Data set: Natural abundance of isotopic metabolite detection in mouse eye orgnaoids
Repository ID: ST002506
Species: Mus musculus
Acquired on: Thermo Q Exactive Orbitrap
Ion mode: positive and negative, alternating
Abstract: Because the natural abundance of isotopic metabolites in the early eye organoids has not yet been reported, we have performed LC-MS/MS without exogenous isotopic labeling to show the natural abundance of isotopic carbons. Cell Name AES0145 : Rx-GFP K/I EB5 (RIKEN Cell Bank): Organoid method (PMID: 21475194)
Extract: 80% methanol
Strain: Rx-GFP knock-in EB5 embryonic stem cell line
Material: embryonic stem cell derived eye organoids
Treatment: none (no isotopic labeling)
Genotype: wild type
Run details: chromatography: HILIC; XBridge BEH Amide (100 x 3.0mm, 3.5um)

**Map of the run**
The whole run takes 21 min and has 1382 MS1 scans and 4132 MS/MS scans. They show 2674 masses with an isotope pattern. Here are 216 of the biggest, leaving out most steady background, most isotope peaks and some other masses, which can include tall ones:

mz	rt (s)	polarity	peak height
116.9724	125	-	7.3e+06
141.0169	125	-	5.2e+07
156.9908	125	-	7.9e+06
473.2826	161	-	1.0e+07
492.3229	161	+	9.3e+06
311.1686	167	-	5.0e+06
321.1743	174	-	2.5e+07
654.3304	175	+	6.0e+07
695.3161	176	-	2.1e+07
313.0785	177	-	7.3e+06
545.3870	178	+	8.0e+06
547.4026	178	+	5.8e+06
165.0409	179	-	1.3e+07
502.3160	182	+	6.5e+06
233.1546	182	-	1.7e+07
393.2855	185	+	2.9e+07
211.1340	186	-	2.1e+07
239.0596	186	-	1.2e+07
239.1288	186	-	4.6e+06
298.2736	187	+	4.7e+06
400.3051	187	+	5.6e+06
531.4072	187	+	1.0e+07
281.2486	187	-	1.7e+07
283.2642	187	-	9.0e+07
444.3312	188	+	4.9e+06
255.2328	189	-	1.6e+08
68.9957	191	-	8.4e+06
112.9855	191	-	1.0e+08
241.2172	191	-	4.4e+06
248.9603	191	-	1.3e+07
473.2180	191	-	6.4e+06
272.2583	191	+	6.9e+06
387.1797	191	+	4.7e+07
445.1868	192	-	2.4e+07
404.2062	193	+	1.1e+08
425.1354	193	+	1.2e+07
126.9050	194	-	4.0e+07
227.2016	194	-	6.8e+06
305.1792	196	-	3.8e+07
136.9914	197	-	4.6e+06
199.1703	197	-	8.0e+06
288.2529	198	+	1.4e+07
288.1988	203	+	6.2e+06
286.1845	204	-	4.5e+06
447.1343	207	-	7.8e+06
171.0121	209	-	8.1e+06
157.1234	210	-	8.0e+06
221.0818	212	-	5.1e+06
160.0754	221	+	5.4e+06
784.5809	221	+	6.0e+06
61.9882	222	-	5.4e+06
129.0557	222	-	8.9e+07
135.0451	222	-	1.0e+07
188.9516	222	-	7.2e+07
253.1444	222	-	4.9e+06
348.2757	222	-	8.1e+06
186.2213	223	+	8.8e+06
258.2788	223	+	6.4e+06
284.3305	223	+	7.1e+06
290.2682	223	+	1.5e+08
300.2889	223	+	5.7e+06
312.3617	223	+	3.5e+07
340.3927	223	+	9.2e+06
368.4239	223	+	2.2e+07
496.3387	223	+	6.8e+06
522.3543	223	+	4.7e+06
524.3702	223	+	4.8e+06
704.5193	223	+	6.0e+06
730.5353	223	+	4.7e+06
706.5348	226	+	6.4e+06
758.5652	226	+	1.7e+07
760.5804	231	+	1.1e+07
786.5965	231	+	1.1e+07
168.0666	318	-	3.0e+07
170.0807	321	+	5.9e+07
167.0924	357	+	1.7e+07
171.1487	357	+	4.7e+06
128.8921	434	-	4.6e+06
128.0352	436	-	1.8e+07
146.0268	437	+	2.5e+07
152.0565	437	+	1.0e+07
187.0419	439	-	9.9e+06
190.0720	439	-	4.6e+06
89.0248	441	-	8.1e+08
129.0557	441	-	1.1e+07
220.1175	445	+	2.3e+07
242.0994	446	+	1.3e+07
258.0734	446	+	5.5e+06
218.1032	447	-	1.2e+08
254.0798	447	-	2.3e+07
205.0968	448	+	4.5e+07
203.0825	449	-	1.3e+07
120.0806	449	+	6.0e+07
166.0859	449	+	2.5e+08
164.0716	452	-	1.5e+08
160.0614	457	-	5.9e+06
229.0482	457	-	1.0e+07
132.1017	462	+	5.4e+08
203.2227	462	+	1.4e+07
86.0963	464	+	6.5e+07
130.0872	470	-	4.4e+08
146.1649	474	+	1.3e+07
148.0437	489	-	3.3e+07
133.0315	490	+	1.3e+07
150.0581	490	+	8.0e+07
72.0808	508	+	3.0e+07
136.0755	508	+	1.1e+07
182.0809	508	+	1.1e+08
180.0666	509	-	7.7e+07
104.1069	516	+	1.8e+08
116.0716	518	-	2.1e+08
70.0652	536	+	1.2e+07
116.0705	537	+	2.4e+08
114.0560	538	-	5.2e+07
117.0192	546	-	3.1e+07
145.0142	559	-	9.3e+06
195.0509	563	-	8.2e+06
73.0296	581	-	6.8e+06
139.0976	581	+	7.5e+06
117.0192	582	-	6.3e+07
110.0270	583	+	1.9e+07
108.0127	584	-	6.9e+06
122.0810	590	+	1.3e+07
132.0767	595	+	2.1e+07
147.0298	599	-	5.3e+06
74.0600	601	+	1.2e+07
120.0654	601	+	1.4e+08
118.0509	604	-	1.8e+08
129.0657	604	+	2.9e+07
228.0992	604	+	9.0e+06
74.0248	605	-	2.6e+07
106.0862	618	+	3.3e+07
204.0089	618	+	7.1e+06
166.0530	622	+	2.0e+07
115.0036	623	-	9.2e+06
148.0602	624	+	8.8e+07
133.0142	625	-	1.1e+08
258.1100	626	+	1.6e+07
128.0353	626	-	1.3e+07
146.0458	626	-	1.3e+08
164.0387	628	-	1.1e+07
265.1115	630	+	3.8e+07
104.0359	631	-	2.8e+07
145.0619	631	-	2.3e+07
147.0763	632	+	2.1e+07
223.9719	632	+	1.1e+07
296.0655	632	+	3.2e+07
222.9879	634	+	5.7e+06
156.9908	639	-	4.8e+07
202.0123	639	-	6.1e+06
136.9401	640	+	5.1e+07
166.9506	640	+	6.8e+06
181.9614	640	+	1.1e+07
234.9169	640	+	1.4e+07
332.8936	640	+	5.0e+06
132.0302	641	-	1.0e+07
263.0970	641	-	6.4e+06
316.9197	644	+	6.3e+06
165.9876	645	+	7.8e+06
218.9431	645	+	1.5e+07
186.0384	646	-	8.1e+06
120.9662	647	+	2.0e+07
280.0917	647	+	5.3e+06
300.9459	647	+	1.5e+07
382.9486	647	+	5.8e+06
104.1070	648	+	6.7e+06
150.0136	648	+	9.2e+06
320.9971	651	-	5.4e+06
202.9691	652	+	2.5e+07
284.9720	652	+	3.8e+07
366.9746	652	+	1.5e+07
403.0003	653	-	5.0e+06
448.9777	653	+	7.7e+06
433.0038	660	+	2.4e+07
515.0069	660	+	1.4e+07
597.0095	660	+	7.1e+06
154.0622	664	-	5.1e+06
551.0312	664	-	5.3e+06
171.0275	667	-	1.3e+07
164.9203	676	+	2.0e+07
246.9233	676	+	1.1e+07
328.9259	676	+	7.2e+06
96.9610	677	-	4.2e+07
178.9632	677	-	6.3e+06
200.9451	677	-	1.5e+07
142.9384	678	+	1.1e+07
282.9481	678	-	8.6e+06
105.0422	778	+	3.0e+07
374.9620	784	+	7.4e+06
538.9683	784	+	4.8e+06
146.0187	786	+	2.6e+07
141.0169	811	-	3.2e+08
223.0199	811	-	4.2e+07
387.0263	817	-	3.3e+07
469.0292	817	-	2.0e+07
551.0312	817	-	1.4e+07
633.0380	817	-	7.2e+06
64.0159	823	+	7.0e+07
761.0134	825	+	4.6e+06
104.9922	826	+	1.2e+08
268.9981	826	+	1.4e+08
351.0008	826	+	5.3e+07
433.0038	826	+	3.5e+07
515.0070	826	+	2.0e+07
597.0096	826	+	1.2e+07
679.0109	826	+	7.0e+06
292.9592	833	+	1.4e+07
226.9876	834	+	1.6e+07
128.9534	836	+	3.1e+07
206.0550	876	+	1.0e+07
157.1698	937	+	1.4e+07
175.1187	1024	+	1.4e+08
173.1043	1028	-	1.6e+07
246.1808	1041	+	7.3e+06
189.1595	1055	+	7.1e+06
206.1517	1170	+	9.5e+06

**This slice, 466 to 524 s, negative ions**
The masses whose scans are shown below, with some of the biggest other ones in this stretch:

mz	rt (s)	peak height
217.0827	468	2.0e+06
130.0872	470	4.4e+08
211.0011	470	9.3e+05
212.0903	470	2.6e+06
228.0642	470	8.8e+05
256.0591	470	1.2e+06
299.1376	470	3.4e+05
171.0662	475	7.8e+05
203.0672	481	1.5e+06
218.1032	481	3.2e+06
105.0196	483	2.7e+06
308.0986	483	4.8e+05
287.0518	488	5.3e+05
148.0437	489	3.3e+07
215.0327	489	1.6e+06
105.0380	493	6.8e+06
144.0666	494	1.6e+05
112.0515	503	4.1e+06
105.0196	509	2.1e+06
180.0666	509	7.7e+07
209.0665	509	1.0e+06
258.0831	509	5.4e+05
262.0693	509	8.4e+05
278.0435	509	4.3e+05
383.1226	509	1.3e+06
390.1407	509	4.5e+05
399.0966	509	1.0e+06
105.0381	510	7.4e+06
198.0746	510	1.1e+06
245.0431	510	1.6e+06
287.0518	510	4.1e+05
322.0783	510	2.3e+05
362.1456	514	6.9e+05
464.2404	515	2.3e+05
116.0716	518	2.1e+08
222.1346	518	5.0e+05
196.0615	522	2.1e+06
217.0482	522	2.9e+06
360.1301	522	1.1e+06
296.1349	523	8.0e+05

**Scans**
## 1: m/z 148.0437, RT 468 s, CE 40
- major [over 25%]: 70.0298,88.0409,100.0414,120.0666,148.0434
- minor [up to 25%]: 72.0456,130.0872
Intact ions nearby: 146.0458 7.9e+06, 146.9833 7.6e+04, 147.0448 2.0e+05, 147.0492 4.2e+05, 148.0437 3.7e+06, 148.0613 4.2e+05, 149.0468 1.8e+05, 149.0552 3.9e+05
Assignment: The ion is C5H10NO2S-.

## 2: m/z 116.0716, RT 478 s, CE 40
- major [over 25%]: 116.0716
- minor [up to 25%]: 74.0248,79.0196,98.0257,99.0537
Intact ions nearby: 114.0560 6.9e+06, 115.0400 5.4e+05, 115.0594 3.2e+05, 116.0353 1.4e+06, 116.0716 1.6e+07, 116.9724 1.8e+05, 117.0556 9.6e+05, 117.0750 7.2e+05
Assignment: The ion is C5H10NO2-. Estimated probability 0.99.
Peaks:
116.0716 C5H10NO2- (precursor)
74.0248 C2H4NO2-

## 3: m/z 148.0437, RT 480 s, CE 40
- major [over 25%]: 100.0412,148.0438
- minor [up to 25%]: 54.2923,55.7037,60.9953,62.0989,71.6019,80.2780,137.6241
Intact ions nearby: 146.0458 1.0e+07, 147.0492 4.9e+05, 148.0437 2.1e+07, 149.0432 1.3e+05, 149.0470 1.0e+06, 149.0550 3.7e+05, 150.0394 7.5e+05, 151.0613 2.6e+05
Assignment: Best ion formula, uncertain: C5H10NO2S-. A better scan would help confirm this. Some main peaks are unassigned, so the spectrum may be mixed.

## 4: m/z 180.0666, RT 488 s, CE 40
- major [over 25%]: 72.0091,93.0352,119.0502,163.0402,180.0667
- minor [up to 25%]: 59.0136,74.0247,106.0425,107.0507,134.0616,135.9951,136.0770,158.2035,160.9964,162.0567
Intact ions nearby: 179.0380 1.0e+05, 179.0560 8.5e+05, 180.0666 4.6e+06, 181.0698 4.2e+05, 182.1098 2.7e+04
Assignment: [M-H]- of Tyrosine (C9H11NO3); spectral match. NC(Cc1ccc(O)cc1)C(=O)O Isomers are not excluded. Belongs to Organic acids and derivatives > Carboxylic acids and derivatives.
Peaks:
180.0667 C9H10NO3- (precursor)
163.0402 C9H7O3-
162.0567 C9H8NO2-
136.0770 C8H10NO-
134.0616 C8H8NO-
119.0502 C8H7O-
107.0507 C7H7O- (*Cc1ccc(O)cc1)
93.0352 C6H5O- (*c1ccc(O)cc1)
74.0247 C2H4NO2- glycinate
72.0091 C2H2NO2-

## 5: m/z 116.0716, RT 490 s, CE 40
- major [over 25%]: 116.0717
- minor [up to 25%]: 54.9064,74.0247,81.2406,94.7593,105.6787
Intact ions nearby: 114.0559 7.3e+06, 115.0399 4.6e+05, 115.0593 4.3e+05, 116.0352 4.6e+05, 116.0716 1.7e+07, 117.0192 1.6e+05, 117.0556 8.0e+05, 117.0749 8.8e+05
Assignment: The ion is C5H10NO2-. A better scan would help confirm this.

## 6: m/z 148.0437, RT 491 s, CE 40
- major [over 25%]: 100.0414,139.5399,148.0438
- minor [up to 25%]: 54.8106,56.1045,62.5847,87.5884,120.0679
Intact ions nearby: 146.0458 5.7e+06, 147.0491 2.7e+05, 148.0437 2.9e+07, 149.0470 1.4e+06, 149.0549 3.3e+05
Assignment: The ion is C5H10NO2S-. A better scan would help confirm this.

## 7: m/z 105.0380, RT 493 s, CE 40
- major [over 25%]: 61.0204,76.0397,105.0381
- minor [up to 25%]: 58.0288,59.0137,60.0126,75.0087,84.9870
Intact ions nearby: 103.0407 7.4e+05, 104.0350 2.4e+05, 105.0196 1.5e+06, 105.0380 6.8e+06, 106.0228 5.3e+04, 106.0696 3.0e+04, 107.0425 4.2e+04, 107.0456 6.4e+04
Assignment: Unknown.

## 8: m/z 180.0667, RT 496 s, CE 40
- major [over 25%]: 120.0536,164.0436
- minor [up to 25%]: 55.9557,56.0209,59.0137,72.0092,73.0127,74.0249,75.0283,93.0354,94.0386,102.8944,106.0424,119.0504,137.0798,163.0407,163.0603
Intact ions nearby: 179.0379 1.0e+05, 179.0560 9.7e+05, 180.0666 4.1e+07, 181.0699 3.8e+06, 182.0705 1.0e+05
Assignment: The ion is C9H10NO3-. Some main peaks are unassigned, so the spectrum may be mixed.

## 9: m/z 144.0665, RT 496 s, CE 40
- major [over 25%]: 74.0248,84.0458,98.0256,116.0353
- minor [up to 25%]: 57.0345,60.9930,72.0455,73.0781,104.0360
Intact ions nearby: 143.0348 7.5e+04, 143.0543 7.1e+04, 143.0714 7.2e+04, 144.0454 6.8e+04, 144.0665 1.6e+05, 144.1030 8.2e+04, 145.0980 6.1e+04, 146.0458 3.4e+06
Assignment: The ion is C6H10NO3-. Estimated probability 1.00. Class: Carboxylic acids and derivatives.
Peaks:
116.0353 C4H6NO3-
104.0360 C3H6NO3-
98.0256 C4H4NO2-
84.0458 C4H6NO-
74.0248 C2H4NO2-
72.0455 C3H6NO-

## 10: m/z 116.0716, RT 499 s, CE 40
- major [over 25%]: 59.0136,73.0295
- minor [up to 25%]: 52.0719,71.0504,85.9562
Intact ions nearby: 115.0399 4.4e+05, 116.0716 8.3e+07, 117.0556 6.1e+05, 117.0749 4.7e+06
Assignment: The ion is C5H10NO2-. Estimated probability 1.00.
Peaks:
73.0295 C3H5O2-
71.0504 C4H7O-
59.0136 C2H3O2-

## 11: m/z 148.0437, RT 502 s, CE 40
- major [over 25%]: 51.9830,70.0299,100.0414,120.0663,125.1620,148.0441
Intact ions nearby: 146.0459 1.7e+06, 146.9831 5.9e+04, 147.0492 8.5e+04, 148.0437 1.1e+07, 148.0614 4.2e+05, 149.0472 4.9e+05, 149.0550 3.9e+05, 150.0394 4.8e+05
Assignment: C5H10NO2S-; most likely C5H11NO2S as [M-H]-. No structure assigned.

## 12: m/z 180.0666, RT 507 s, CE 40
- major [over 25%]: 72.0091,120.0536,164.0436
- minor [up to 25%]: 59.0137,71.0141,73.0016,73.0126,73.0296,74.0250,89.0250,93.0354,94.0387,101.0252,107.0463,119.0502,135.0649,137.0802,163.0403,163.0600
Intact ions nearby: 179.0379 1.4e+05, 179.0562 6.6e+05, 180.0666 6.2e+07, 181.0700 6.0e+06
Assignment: The ion is C9H10NO3-. Some main peaks are unassigned, so the spectrum may be mixed.

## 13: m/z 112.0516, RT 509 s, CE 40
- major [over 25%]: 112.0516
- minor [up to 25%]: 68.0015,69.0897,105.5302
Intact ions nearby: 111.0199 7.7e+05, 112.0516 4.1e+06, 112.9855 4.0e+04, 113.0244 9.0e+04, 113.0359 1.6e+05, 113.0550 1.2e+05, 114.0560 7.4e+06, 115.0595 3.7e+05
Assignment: C4H6N3O-; most likely C4H7N3O as [M-H]-. No structure assigned. A better scan would help confirm this. Estimated probability 0.83.
Peaks:
112.0516 C4H6N3O- (precursor)
68.0015 C2N2O-•

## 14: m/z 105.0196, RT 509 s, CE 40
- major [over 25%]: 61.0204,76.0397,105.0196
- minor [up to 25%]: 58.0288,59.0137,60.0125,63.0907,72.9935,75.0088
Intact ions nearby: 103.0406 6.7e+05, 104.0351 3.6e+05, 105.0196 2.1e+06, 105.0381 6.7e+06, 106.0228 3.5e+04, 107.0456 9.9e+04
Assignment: Small ions: 75.0088 C2H3O3-, 59.0137 C2H3O2-. The spectrum may be mixed.

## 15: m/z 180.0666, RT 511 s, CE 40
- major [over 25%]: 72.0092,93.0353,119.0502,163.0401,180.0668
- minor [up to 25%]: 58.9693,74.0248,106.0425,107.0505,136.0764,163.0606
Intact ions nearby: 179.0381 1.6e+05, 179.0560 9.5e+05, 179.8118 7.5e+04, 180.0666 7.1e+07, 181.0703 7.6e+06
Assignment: Tyrosine, C9H11NO3, [M-H]-, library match (level 2). SMILES NC(Cc1ccc(O)cc1)C(=O)O. Belongs to Organic acids and derivatives / Carboxylic acids and derivatives.
Peaks:
180.0668 C9H10NO3- (precursor)
163.0401 C9H7O3-
136.0764 C8H10NO-
119.0502 C8H7O-
107.0505 C7H7O- (*Cc1ccc(O)cc1)
93.0353 C6H5O- (*c1ccc(O)cc1)
74.0248 C2H4NO2- glycinate
72.0092 C2H2NO2-

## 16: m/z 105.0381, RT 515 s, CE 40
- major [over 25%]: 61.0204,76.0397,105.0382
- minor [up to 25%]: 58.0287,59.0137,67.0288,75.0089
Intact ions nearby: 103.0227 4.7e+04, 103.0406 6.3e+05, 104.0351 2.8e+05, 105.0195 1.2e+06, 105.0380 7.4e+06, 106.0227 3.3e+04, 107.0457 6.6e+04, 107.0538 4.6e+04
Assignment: Unknown.

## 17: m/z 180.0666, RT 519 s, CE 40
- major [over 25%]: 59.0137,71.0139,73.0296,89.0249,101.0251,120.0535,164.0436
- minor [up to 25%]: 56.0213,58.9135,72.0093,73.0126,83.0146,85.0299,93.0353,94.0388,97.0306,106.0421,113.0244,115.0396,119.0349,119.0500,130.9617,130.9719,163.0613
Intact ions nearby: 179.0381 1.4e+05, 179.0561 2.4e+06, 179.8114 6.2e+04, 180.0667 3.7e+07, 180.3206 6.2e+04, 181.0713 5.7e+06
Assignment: The ion is C9H10NO3-. A better scan would help confirm this. Estimated probability 0.92.
Candidates for C9H11NO3 [M-H]-, with the chance of each:
Tyrosine, NC(Cc1ccc(O)cc1)C(=O)O (34%)
something else (66%)
Peaks:
119.0500 C8H7O-
115.0396 C5H7O3-
113.0244 C5H5O3-
101.0251 C4H5O3-
93.0353 C6H5O-
89.0249 C3H5O3-
85.0299 C4H5O2-
83.0146 C4H3O2-
73.0296 C3H5O2-
72.0093 C2H2NO2-
71.0139 C3H3O2-
59.0137 C2H3O2-

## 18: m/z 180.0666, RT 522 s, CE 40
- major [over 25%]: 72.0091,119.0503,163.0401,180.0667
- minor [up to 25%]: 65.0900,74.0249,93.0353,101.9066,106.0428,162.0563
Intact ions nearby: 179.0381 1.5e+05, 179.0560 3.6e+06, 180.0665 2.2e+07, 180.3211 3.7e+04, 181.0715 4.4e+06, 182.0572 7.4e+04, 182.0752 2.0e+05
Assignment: [M-H]-, C9H11NO3, NC(Cc1ccc(O)cc1)C(=O)O, Tyrosine [level 2]. Compound class: Organic acids and derivatives > Carboxylic acids and derivatives.
Peaks:
180.0667 C9H10NO3- (precursor)
163.0401 C9H7O3-
162.0563 C9H8NO2-
119.0503 C8H7O-
93.0353 C6H5O- (*c1ccc(O)cc1)
74.0249 C2H4NO2- glycinate
72.0091 C2H2NO2-

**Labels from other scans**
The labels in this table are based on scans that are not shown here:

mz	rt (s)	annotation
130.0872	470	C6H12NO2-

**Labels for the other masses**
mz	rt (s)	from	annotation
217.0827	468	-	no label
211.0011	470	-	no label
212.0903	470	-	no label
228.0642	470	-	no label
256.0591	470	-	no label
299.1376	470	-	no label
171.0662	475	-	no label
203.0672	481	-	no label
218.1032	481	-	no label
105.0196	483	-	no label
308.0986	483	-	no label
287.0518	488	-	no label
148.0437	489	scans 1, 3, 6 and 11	probably C5H11NO2S [M-H]-
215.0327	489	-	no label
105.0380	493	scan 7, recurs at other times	no label (perhaps background, or a peak's tail)
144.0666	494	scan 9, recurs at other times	C6H10NO3- (perhaps background, or a peak's tail)
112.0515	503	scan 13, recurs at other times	probably C4H7N3O [M-H]- (perhaps background, or a peak's tail)
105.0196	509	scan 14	no label
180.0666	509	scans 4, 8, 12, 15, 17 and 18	putatively Tyrosine, C9H11NO3 [M-H]-
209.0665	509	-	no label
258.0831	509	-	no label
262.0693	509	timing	probably [M-H+CH3COONa]- of the molecule that gives 180.0666 (putatively Tyrosine)
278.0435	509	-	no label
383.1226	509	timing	probably [2M+Na-2H]- of the molecule that gives 180.0666 (putatively Tyrosine)
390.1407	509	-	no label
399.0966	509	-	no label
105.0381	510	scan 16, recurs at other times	no label (perhaps background, or a peak's tail)
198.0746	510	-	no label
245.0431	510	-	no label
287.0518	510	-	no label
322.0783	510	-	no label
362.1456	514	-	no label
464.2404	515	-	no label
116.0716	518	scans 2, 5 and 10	C5H10NO2-
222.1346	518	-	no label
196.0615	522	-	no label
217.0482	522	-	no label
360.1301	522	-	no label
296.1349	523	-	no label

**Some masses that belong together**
- At 509 s, 3 masses probably come from one molecule, putatively Tyrosine (C9H11NO3): 180.0666 [M-H]-, 262.0693 [M-H+CH3COONa]- and 383.1226 [2M+Na-2H]-.